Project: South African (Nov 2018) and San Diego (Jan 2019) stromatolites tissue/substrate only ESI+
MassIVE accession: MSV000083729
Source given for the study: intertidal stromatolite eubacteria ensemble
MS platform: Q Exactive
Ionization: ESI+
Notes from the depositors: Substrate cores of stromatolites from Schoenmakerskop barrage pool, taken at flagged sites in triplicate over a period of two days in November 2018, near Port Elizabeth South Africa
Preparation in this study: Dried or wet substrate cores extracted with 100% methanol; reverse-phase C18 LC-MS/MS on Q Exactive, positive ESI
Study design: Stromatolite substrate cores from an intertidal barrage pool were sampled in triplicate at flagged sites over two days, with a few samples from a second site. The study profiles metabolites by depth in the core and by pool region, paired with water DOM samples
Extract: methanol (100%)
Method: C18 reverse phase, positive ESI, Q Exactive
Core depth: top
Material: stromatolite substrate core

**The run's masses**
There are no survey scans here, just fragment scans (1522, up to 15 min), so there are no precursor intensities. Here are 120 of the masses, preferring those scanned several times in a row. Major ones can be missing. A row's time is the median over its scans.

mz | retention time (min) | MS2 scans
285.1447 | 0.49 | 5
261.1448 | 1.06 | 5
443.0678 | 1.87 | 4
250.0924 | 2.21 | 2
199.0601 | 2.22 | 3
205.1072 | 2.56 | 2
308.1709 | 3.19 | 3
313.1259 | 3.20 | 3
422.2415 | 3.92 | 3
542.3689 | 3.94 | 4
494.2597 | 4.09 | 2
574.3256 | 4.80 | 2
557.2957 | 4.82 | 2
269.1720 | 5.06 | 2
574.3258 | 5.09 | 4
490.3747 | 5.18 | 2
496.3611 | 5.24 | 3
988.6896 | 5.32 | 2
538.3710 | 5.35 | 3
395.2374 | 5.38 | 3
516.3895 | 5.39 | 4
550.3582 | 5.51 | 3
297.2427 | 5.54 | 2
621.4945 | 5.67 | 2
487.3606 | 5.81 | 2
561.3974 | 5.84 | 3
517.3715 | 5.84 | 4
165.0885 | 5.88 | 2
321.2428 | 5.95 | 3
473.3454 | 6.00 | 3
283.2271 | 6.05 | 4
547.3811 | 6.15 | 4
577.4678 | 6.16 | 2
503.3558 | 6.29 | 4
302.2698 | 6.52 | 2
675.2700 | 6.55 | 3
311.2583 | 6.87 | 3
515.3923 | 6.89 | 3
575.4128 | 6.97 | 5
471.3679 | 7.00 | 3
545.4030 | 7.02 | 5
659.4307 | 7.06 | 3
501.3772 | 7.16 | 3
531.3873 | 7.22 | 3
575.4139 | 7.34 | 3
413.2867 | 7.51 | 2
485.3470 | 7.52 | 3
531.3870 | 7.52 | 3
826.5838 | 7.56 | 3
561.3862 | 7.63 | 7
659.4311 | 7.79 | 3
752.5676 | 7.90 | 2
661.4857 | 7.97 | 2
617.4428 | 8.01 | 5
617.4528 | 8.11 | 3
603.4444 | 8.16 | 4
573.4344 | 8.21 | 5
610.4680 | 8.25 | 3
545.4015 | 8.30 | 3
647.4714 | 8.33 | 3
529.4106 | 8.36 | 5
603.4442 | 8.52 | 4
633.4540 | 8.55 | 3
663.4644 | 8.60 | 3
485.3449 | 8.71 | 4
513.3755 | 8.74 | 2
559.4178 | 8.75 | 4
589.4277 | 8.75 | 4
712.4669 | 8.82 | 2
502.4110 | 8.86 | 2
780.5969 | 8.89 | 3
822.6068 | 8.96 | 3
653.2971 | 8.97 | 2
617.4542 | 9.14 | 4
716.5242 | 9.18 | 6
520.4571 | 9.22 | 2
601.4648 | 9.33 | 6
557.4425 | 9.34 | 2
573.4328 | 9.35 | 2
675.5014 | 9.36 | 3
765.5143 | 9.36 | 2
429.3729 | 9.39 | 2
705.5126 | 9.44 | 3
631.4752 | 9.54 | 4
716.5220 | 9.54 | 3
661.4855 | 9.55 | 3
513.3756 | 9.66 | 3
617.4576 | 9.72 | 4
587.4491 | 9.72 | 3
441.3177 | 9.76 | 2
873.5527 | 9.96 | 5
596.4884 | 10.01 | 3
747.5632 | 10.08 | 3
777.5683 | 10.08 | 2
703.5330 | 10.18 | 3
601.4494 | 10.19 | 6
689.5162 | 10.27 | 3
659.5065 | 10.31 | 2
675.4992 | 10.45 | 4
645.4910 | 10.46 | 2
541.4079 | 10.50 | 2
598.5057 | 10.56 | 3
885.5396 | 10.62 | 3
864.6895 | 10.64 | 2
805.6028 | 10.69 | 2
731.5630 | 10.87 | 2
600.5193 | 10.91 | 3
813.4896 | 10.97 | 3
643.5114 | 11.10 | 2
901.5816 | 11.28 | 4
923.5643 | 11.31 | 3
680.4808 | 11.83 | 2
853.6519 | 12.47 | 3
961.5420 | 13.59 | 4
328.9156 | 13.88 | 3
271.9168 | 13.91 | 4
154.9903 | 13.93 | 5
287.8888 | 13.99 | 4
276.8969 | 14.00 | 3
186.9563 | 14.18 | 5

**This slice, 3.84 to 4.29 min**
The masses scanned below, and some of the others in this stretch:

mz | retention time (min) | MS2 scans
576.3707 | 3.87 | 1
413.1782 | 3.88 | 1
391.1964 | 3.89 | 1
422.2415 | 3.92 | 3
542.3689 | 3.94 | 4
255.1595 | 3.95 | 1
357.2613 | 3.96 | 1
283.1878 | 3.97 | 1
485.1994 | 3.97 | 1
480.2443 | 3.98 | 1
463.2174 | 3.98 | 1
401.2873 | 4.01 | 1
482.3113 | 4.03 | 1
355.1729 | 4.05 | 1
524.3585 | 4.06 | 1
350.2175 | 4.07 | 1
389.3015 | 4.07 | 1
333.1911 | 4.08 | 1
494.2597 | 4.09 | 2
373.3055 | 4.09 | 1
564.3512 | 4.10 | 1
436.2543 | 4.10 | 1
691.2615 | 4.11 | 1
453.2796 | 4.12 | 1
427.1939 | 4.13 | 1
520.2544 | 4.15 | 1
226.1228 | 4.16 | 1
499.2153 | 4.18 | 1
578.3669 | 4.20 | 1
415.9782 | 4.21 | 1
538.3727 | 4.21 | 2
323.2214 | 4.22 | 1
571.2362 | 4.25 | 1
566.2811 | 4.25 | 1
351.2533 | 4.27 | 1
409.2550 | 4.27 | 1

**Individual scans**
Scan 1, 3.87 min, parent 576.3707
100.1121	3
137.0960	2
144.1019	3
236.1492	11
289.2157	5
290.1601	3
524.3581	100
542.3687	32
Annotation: Formula candidates: C27H55NNaO10+, score 0.11. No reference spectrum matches.

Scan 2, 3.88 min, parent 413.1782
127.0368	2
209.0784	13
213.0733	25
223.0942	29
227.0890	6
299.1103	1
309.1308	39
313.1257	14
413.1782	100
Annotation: Likely formula C18H30O9 ([M+Na]+, ion C18H30NaO9+).
Possible structures for C18H30O9 [M+Na]+ (probability):
- CCOC(=O)CC(C)OC(=O)CC(C)OC(=O)CC(C)OC(=O)CC(C)O (in silico): 0.19
- none of these: 0.81
Annotated peaks:
- m/z 413.1782 C18H30NaO9+ precursor
- m/z 313.1257 C13H22NaO7+ (loss of C5H8O2)
- m/z 309.1308 C14H22NaO6+ (loss of C4H8O3)
- m/z 227.0890 C9H16NaO5+ (loss of C9H14O4)
- m/z 223.0942 C10H16NaO4+ (loss of C8H14O5)
- m/z 213.0733 C8H14NaO5+
- m/z 209.0784 C9H14NaO4+
- m/z 127.0368 C4H8NaO3+

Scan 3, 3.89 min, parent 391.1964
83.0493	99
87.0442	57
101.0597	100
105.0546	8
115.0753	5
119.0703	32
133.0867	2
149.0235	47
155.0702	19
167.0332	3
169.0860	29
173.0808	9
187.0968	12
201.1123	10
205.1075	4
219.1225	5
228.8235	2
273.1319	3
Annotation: Comes out with scan 2, and together they fit one molecule, C18H30O9, as [M+Na]+ there and [M+H]+ here. So this ion is probably C18H31O9+.
Annotated peaks:
- m/z 219.1225 C10H19O5+ (loss of C8H12O4)
- m/z 205.1075 C9H17O5+ (loss of C9H14O4)
- m/z 201.1123 C10H17O4+ (loss of C8H14O5)
- m/z 187.0968 C9H15O4+
- m/z 173.0808 C8H13O4+
- m/z 169.0860 C9H13O3+
- m/z 155.0702 C8H11O3+
- m/z 149.0235 C8H5O3+
- m/z 119.0703 C5H11O3+
- m/z 115.0753 C6H11O2+
- m/z 105.0546 C4H9O3+
- m/z 101.0597 C5H9O2+
- m/z 87.0442 C4H7O2+
- m/z 83.0493 C5H7O+

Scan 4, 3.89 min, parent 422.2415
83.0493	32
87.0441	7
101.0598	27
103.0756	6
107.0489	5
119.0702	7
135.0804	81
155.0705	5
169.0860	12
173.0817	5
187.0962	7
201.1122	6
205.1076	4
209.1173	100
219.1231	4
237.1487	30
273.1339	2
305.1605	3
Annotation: Small ions: 155.0705 C8H11O3+, 119.0702 C5H11O3+, 103.0756 C5H11O2+, 101.0598 C5H9O2+, 87.0441 C4H7O2+, 83.0493 C5H7O+. No formula scored well. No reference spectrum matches.

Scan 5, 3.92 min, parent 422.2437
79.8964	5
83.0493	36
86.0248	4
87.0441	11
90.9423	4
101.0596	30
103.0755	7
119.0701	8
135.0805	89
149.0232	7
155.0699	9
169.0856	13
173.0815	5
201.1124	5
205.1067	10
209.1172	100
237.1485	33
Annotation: Small ions: 135.0805 C9H11O+, 119.0701 C5H11O3+, 103.0755 C5H11O2+, 87.0441 C4H7O2+, 83.0493 C5H7O+. Formula candidates: C21H38NNaO4P+, score 0.13. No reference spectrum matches.

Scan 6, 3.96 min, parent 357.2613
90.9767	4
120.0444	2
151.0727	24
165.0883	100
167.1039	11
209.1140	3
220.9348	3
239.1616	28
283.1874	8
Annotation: No formula scored well. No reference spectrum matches.

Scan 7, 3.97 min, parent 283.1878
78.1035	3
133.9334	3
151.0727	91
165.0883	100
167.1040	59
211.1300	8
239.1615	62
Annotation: Formula candidates: C14H28NaO4+, score 0.15. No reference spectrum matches.

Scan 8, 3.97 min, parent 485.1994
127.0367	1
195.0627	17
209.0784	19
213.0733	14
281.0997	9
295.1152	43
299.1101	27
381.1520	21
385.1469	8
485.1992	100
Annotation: Likely formula C21H34O11 ([M+Na]+, ion C21H34NaO11+). Likely class: Carboxylic acids and derivatives.
Possible structures for C21H34O11 [M+Na]+ (probability):
- COC(=O)CC(C)OC(=O)CC(C)OC(=O)CC(C)OC(=O)CC(C)OC(=O)CC(C)O (in silico): 0.23
- none of these: 0.77
Annotated peaks:
- m/z 485.1992 C21H34NaO11+ precursor
- m/z 385.1469 C16H26NaO9+ (loss of C5H8O2)
- m/z 381.1520 C17H26NaO8+ (loss of C4H8O3)
- m/z 299.1101 C12H20NaO7+ (loss of C9H14O4)
- m/z 295.1152 C13H20NaO6+ (loss of C8H14O5)
- m/z 281.0997 C12H18NaO6+
- m/z 213.0733 C8H14NaO5+
- m/z 209.0784 C9H14NaO4+
- m/z 195.0627 C8H12NaO4+

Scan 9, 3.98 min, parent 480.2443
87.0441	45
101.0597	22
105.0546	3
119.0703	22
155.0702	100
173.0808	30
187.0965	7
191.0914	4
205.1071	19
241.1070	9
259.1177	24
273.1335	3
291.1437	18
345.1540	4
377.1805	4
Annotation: Comes out with scan 8, and together they fit one molecule, C21H34O11, as [M+Na]+ there and [M+NH4]+ here. That would make the ion C21H38NO11+.
Possible structures for C21H34O11 [M+NH4]+ (probability):
- COC(=O)CC(C)OC(=O)CC(C)OC(=O)CC(C)OC(=O)CC(C)OC(=O)CC(C)O (in silico): 0.18
- none of these: 0.82
Annotated peaks:
- m/z 377.1805 C17H29O9+ (loss of C4H9NO2)
- m/z 291.1437 C13H23O7+ (loss of C8H15NO4)
- m/z 259.1177 C12H19O6+
- m/z 241.1070 C12H17O5+
- m/z 205.1071 C9H17O5+
- m/z 187.0965 C9H15O4+
- m/z 173.0808 C8H13O4+
- m/z 155.0702 C8H11O3+
- m/z 119.0703 C5H11O3+
- m/z 101.0597 C5H9O2+
- m/z 87.0441 C4H7O2+

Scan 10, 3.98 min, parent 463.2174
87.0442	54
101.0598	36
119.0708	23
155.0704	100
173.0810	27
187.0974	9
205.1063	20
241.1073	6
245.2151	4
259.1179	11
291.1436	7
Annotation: Appears at about the same time as scan 8, and together they fit one molecule, C21H34O11, as [M+Na]+ there and [M+H]+ here. So this ion is probably C21H35O11+.
Annotated peaks:
- m/z 291.1436 C13H23O7+ (loss of C8H12O4)
- m/z 259.1179 C12H19O6+
- m/z 241.1073 C12H17O5+
- m/z 205.1063 C9H17O5+
- m/z 187.0974 C9H15O4+
- m/z 173.0810 C8H13O4+
- m/z 155.0704 C8H11O3+
- m/z 119.0708 C5H11O3+
- m/z 101.0598 C5H9O2+
- m/z 87.0442 C4H7O2+

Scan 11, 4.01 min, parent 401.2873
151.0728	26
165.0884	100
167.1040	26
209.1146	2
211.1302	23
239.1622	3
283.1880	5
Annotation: Formula candidates: C20H42NaO6+, score 0.23. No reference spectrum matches.

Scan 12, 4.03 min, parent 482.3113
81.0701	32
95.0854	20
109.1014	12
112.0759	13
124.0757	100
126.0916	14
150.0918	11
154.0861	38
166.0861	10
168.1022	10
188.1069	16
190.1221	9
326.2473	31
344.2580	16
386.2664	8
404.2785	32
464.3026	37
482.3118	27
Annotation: The ion is C26H44NO7+. Likely class: Prenol lipids.
Annotated peaks:
- m/z 482.3118 C26H44NO7+ precursor
- m/z 464.3026 C26H42NO6+ (loss of H2O)
- m/z 404.2785 C24H38NO4+ (loss of C2H6O3)
- m/z 344.2580 C22H34NO2+ (loss of C4H10O5)
- m/z 190.1221 C12H16NO+
- m/z 188.1069 C12H14NO+
- m/z 168.1022 C9H14NO2+
- m/z 166.0861 C9H12NO2+
- m/z 154.0861 C8H12NO2+
- m/z 150.0918 C9H12NO+
- m/z 126.0916 C7H12NO+
- m/z 124.0757 C7H10NO+
- m/z 112.0759 C6H10NO+
- m/z 109.1014 C8H13+
- m/z 95.0854 C7H11+
- m/z 81.0701 C6H9+

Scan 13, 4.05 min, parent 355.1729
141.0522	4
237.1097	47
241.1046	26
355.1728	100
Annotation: Likely formula C16H28O7 ([M+Na]+, ion C16H28NaO7+).
Possible structures for C16H28O7 [M+Na]+ (probability):
- COC(=O)C(OC(=O)C(OC(=O)C(O)C(C)C)C(C)C)C(C)C: 0.09
- CCCCC(O)C(=O)OC(=O)C(CCC)OC(=O)C(O)C(C)C: 0.03
- none of these: 0.88
Annotated peaks:
- m/z 355.1728 C16H28NaO7+ precursor
- m/z 241.1046 C10H18NaO5+ (loss of C6H10O2)
- m/z 237.1097 C11H18NaO4+ (loss of C5H10O3)
- m/z 141.0522 C5H10NaO3+

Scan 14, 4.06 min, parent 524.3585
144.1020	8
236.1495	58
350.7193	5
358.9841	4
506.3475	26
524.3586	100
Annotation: Tentative composition C29H50NO7+.
Annotated peaks:
- m/z 524.3586 C29H50NO7+ precursor
- m/z 506.3475 C29H48NO6+ (loss of H2O)
- m/z 236.1495 C10H22NO5+
- m/z 144.1020 C7H14NO2+

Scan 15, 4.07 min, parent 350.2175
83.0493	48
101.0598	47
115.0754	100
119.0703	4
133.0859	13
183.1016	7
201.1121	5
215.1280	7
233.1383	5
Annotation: Comes out with scan 13, and together they fit one molecule, C16H28O7, as [M+Na]+ there and [M+NH4]+ here. The ion is then C16H32NO7+.
Annotated peaks:
- m/z 233.1383 C11H21O5+ (loss of C5H11NO2)
- m/z 215.1280 C11H19O4+ (loss of C5H13NO3)
- m/z 201.1121 C10H17O4+ (loss of C6H15NO3)
- m/z 183.1016 C10H15O3+
- m/z 133.0859 C6H13O3+
- m/z 115.0754 C6H11O2+
- m/z 101.0598 C5H9O2+
- m/z 83.0493 C5H7O+

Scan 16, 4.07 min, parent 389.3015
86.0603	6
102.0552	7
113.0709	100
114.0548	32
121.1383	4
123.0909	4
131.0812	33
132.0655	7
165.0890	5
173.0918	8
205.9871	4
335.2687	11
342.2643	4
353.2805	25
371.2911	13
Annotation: Likely formula C20H40N2O5 ([M+H]+, ion C20H41N2O5+). Likely class: Carboxylic acids and derivatives.
Annotated peaks:
- m/z 371.2911 C20H39N2O4+ (loss of H2O)
- m/z 353.2805 C20H37N2O3+ (loss of 2 H2O)
- m/z 342.2643 C19H36NO4+ (loss of CH5NO)
- m/z 335.2687 C20H35N2O2+ (loss of 3 H2O)
- m/z 173.0918 C7H13N2O3+
- m/z 132.0655 C5H10NO3+
- m/z 131.0812 C5H11N2O2+
- m/z 114.0548 C5H8NO2+
- m/z 113.0709 C5H9N2O+
- m/z 102.0552 C4H8NO2+
- m/z 86.0603 C4H8NO+

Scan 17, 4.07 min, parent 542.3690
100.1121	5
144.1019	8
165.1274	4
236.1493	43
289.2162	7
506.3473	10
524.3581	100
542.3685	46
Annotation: Tentative composition C29H52NO8+.
Annotated peaks:
- m/z 542.3685 C29H52NO8+ precursor
- m/z 524.3581 C29H50NO7+ (loss of H2O)
- m/z 506.3473 C29H48NO6+ (loss of 2 H2O)
- m/z 289.2162 C19H29O2+
- m/z 236.1493 C10H22NO5+
- m/z 144.1019 C7H14NO2+
- m/z 100.1121 C6H14N+

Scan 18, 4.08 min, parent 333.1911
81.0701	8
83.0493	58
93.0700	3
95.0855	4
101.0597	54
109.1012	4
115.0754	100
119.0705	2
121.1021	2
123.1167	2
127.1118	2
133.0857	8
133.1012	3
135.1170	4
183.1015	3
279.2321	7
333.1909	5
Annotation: Elutes with scan 13, and the two masses fit one molecule, C16H28O7, as [M+Na]+ there and [M+H]+ here. So this ion is probably C16H29O7+.
Annotated peaks:
- m/z 333.1909 C16H29O7+ precursor
- m/z 133.0857 C6H13O3+
- m/z 115.0754 C6H11O2+
- m/z 109.1012 C8H13+
- m/z 101.0597 C5H9O2+
- m/z 83.0493 C5H7O+
- m/z 81.0701 C6H9+

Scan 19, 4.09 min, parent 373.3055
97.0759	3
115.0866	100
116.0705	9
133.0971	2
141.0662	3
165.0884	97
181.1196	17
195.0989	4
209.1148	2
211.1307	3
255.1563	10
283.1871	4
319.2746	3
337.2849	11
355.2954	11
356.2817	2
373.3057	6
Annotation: Neutral losses: H2O to 355.2954, 2 H2O to 337.2849. Small ions: 116.0705 C5H10NO2+, 115.0866 C5H11N2O+. No formula scored well. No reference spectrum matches.

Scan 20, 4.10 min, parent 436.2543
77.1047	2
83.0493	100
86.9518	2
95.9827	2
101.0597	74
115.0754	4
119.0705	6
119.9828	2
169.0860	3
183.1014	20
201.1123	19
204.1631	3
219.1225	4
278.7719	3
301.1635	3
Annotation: Likely formula C20H34O9 ([M+NH4]+, ion C20H38NO9+).
Annotated peaks:
- m/z 219.1225 C10H19O5+
- m/z 201.1123 C10H17O4+
- m/z 183.1014 C10H15O3+
- m/z 119.0705 C5H11O3+
- m/z 115.0754 C6H11O2+
- m/z 101.0597 C5H9O2+
- m/z 83.0493 C5H7O+

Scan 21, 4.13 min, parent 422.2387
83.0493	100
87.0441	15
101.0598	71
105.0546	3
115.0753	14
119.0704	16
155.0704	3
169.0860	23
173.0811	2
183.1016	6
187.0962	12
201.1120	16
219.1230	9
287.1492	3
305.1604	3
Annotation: Likely formula C19H32O9 ([M+NH4]+, ion C19H36NO9+).
Annotated peaks:
- m/z 219.1230 C10H19O5+
- m/z 201.1120 C10H17O4+
- m/z 187.0962 C9H15O4+
- m/z 183.1016 C10H15O3+
- m/z 169.0860 C9H13O3+
- m/z 119.0704 C5H11O3+
- m/z 115.0753 C6H11O2+
- m/z 101.0598 C5H9O2+
- m/z 87.0441 C4H7O2+
- m/z 83.0493 C5H7O+

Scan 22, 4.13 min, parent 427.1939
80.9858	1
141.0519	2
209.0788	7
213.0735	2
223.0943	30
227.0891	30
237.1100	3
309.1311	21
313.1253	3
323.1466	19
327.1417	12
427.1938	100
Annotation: Likely formula C19H32O9 ([M+Na]+, ion C19H32NaO9+).
Annotated peaks:
- m/z 427.1938 C19H32NaO9+ precursor
- m/z 327.1417 C14H24NaO7+ (loss of C5H8O2)
- m/z 323.1466 C15H24NaO6+ (loss of C4H8O3)
- m/z 313.1253 C13H22NaO7+ (loss of C6H10O2)
- m/z 309.1311 C14H22NaO6+ (loss of C5H10O3)
- m/z 237.1100 C11H18NaO4+ (loss of C8H14O5)
- m/z 227.0891 C9H16NaO5+
- m/z 223.0943 C10H16NaO4+
- m/z 213.0735 C8H14NaO5+
- m/z 209.0788 C9H14NaO4+
- m/z 141.0519 C5H10NaO3+

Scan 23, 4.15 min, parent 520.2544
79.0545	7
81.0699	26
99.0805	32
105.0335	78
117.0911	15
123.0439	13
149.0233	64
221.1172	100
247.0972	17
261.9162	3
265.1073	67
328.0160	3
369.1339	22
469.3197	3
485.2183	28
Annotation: Tentative composition C27H38NO9+. This ion alone may not settle the call.
Annotated peaks:
- m/z 485.2183 C27H33O8+ (loss of H2O + NH3)
- m/z 265.1073 C14H17O5+
- m/z 247.0972 C14H15O4+
- m/z 221.1172 C13H17O3+
- m/z 149.0233 C8H5O3+
- m/z 123.0439 C7H7O2+
- m/z 117.0911 C6H13O2+
- m/z 105.0335 C7H5O+
- m/z 99.0805 C6H11O+
- m/z 81.0699 C6H9+
- m/z 79.0545 C6H7+

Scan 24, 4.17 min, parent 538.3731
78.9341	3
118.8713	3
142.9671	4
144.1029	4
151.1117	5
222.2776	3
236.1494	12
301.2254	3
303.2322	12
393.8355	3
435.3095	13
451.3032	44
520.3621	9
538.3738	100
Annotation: Formula C30H51NO7 ([M+H]+), rings plus double bonds: 6. No structure assigned.
Annotated peaks:
- m/z 538.3738 C30H52NO7+ precursor
- m/z 520.3621 C30H50NO6+ (loss of H2O)
- m/z 451.3032 C26H43O6+ (loss of C4H9NO)
- m/z 435.3095 C26H43O5+ (loss of C4H9NO2)
- m/z 303.2322 C20H31O2+
- m/z 236.1494 C10H22NO5+
- m/z 151.1117 C10H15O+
- m/z 144.1029 C7H14NO2+

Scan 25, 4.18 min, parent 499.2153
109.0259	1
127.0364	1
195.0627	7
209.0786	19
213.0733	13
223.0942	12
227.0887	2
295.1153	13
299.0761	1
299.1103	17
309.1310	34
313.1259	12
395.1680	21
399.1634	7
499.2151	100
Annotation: Likely formula C22H36O11 ([M+Na]+, ion C22H36NaO11+).
Annotated peaks:
- m/z 499.2151 C22H36NaO11+ precursor
- m/z 395.1680 C18H28NaO8+ (loss of C4H8O3)
- m/z 313.1259 C13H22NaO7+ (loss of C9H14O4)
- m/z 309.1310 C14H22NaO6+ (loss of C8H14O5)
- m/z 299.1103 C12H20NaO7+
- m/z 295.1153 C13H20NaO6+
- m/z 227.0887 C9H16NaO5+
- m/z 223.0942 C10H16NaO4+
- m/z 213.0733 C8H14NaO5+
- m/z 209.0786 C9H14NaO4+
- m/z 195.0627 C8H12NaO4+

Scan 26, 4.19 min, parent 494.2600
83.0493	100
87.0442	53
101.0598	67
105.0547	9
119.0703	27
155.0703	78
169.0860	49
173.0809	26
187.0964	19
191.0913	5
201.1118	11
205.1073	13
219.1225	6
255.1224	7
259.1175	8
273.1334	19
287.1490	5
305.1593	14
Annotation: Likely formula C22H36O11 ([M+NH4]+, ion C22H40NO11+). Likely class: Carboxylic acids and derivatives.
Annotated peaks:
- m/z 305.1593 C14H25O7+ (loss of C8H15NO4)
- m/z 287.1490 C14H23O6+
- m/z 273.1334 C13H21O6+
- m/z 259.1175 C12H19O6+
- m/z 255.1224 C13H19O5+
- m/z 219.1225 C10H19O5+
- m/z 205.1073 C9H17O5+
- m/z 201.1118 C10H17O4+
- m/z 191.0913 C8H15O5+
- m/z 187.0964 C9H15O4+
- m/z 173.0809 C8H13O4+
- m/z 169.0860 C9H13O3+
- m/z 155.0703 C8H11O3+
- m/z 119.0703 C5H11O3+
- m/z 105.0547 C4H9O3+
- m/z 101.0598 C5H9O2+
- m/z 87.0442 C4H7O2+
- m/z 83.0493 C5H7O+

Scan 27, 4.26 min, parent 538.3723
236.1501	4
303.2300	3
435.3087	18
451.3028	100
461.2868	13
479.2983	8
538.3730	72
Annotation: Formula candidates: C28H53NNaO7+, score 0.23. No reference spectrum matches.

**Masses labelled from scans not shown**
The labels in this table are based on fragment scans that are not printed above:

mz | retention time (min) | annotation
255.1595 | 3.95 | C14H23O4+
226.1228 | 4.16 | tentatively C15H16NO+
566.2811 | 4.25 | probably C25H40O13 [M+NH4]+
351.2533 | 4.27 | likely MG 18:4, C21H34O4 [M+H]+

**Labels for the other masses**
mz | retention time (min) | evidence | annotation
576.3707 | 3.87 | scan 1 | unknown
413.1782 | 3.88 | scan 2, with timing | probably [M+Na]+ of the molecule that gives 391.1964 (C18H30O9)
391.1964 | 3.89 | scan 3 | probably C18H30O9 [M+H]+
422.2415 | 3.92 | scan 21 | probably C19H32O9 [M+NH4]+
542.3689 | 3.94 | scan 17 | tentatively C29H52NO8+
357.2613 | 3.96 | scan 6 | unknown
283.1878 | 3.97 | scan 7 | unknown
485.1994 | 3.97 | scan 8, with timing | probably [M+Na]+ of the molecule that gives 463.2174 (C21H34O11)
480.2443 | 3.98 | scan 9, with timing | probably [M+NH4]+ of the molecule that gives 463.2174 (C21H34O11)
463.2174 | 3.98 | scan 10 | probably C21H34O11 [M+H]+
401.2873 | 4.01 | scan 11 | unknown
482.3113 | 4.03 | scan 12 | C26H44NO7+
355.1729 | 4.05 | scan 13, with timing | probably [M+Na]+ of the molecule that gives 333.1911 (C16H28O7)
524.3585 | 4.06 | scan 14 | tentatively C29H50NO7+
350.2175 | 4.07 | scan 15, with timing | probably [M+NH4]+ of the molecule that gives 333.1911 (C16H28O7)
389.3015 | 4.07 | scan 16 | probably C20H40N2O5 [M+H]+
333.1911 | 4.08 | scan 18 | probably C16H28O7 [M+H]+
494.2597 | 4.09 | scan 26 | probably C22H36O11 [M+NH4]+
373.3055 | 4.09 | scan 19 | unknown
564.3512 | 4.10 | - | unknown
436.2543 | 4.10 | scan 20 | probably C20H34O9 [M+NH4]+
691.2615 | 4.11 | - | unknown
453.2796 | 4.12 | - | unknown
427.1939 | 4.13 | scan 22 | probably C19H32O9 [M+Na]+
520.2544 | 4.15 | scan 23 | tentatively C27H38NO9+
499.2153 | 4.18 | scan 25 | probably C22H36O11 [M+Na]+
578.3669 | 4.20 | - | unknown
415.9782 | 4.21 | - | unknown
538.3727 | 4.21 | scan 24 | probably C30H51NO7 [M+H]+
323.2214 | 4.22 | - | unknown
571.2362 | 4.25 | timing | probably [M+Na]+ of the molecule that gives 566.2811 (C25H40O13)
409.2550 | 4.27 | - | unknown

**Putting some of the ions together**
- At 3.89 min, 2 masses probably come from one molecule, C18H30O9: 391.1964 [M+H]+ and 413.1782 [M+Na]+.
- At 3.98 min, 3 masses probably come from one molecule, C21H34O11: 463.2174 [M+H]+, 485.1994 [M+Na]+ and 480.2443 [M+NH4]+.
- At 4.08 min, 3 masses probably come from one molecule, C16H28O7: 333.1911 [M+H]+, 355.1729 [M+Na]+ and 350.2175 [M+NH4]+.
- At 4.25 min, 2 masses probably come from one molecule, C25H40O13: 566.2811 [M+NH4]+ and 571.2362 [M+Na]+.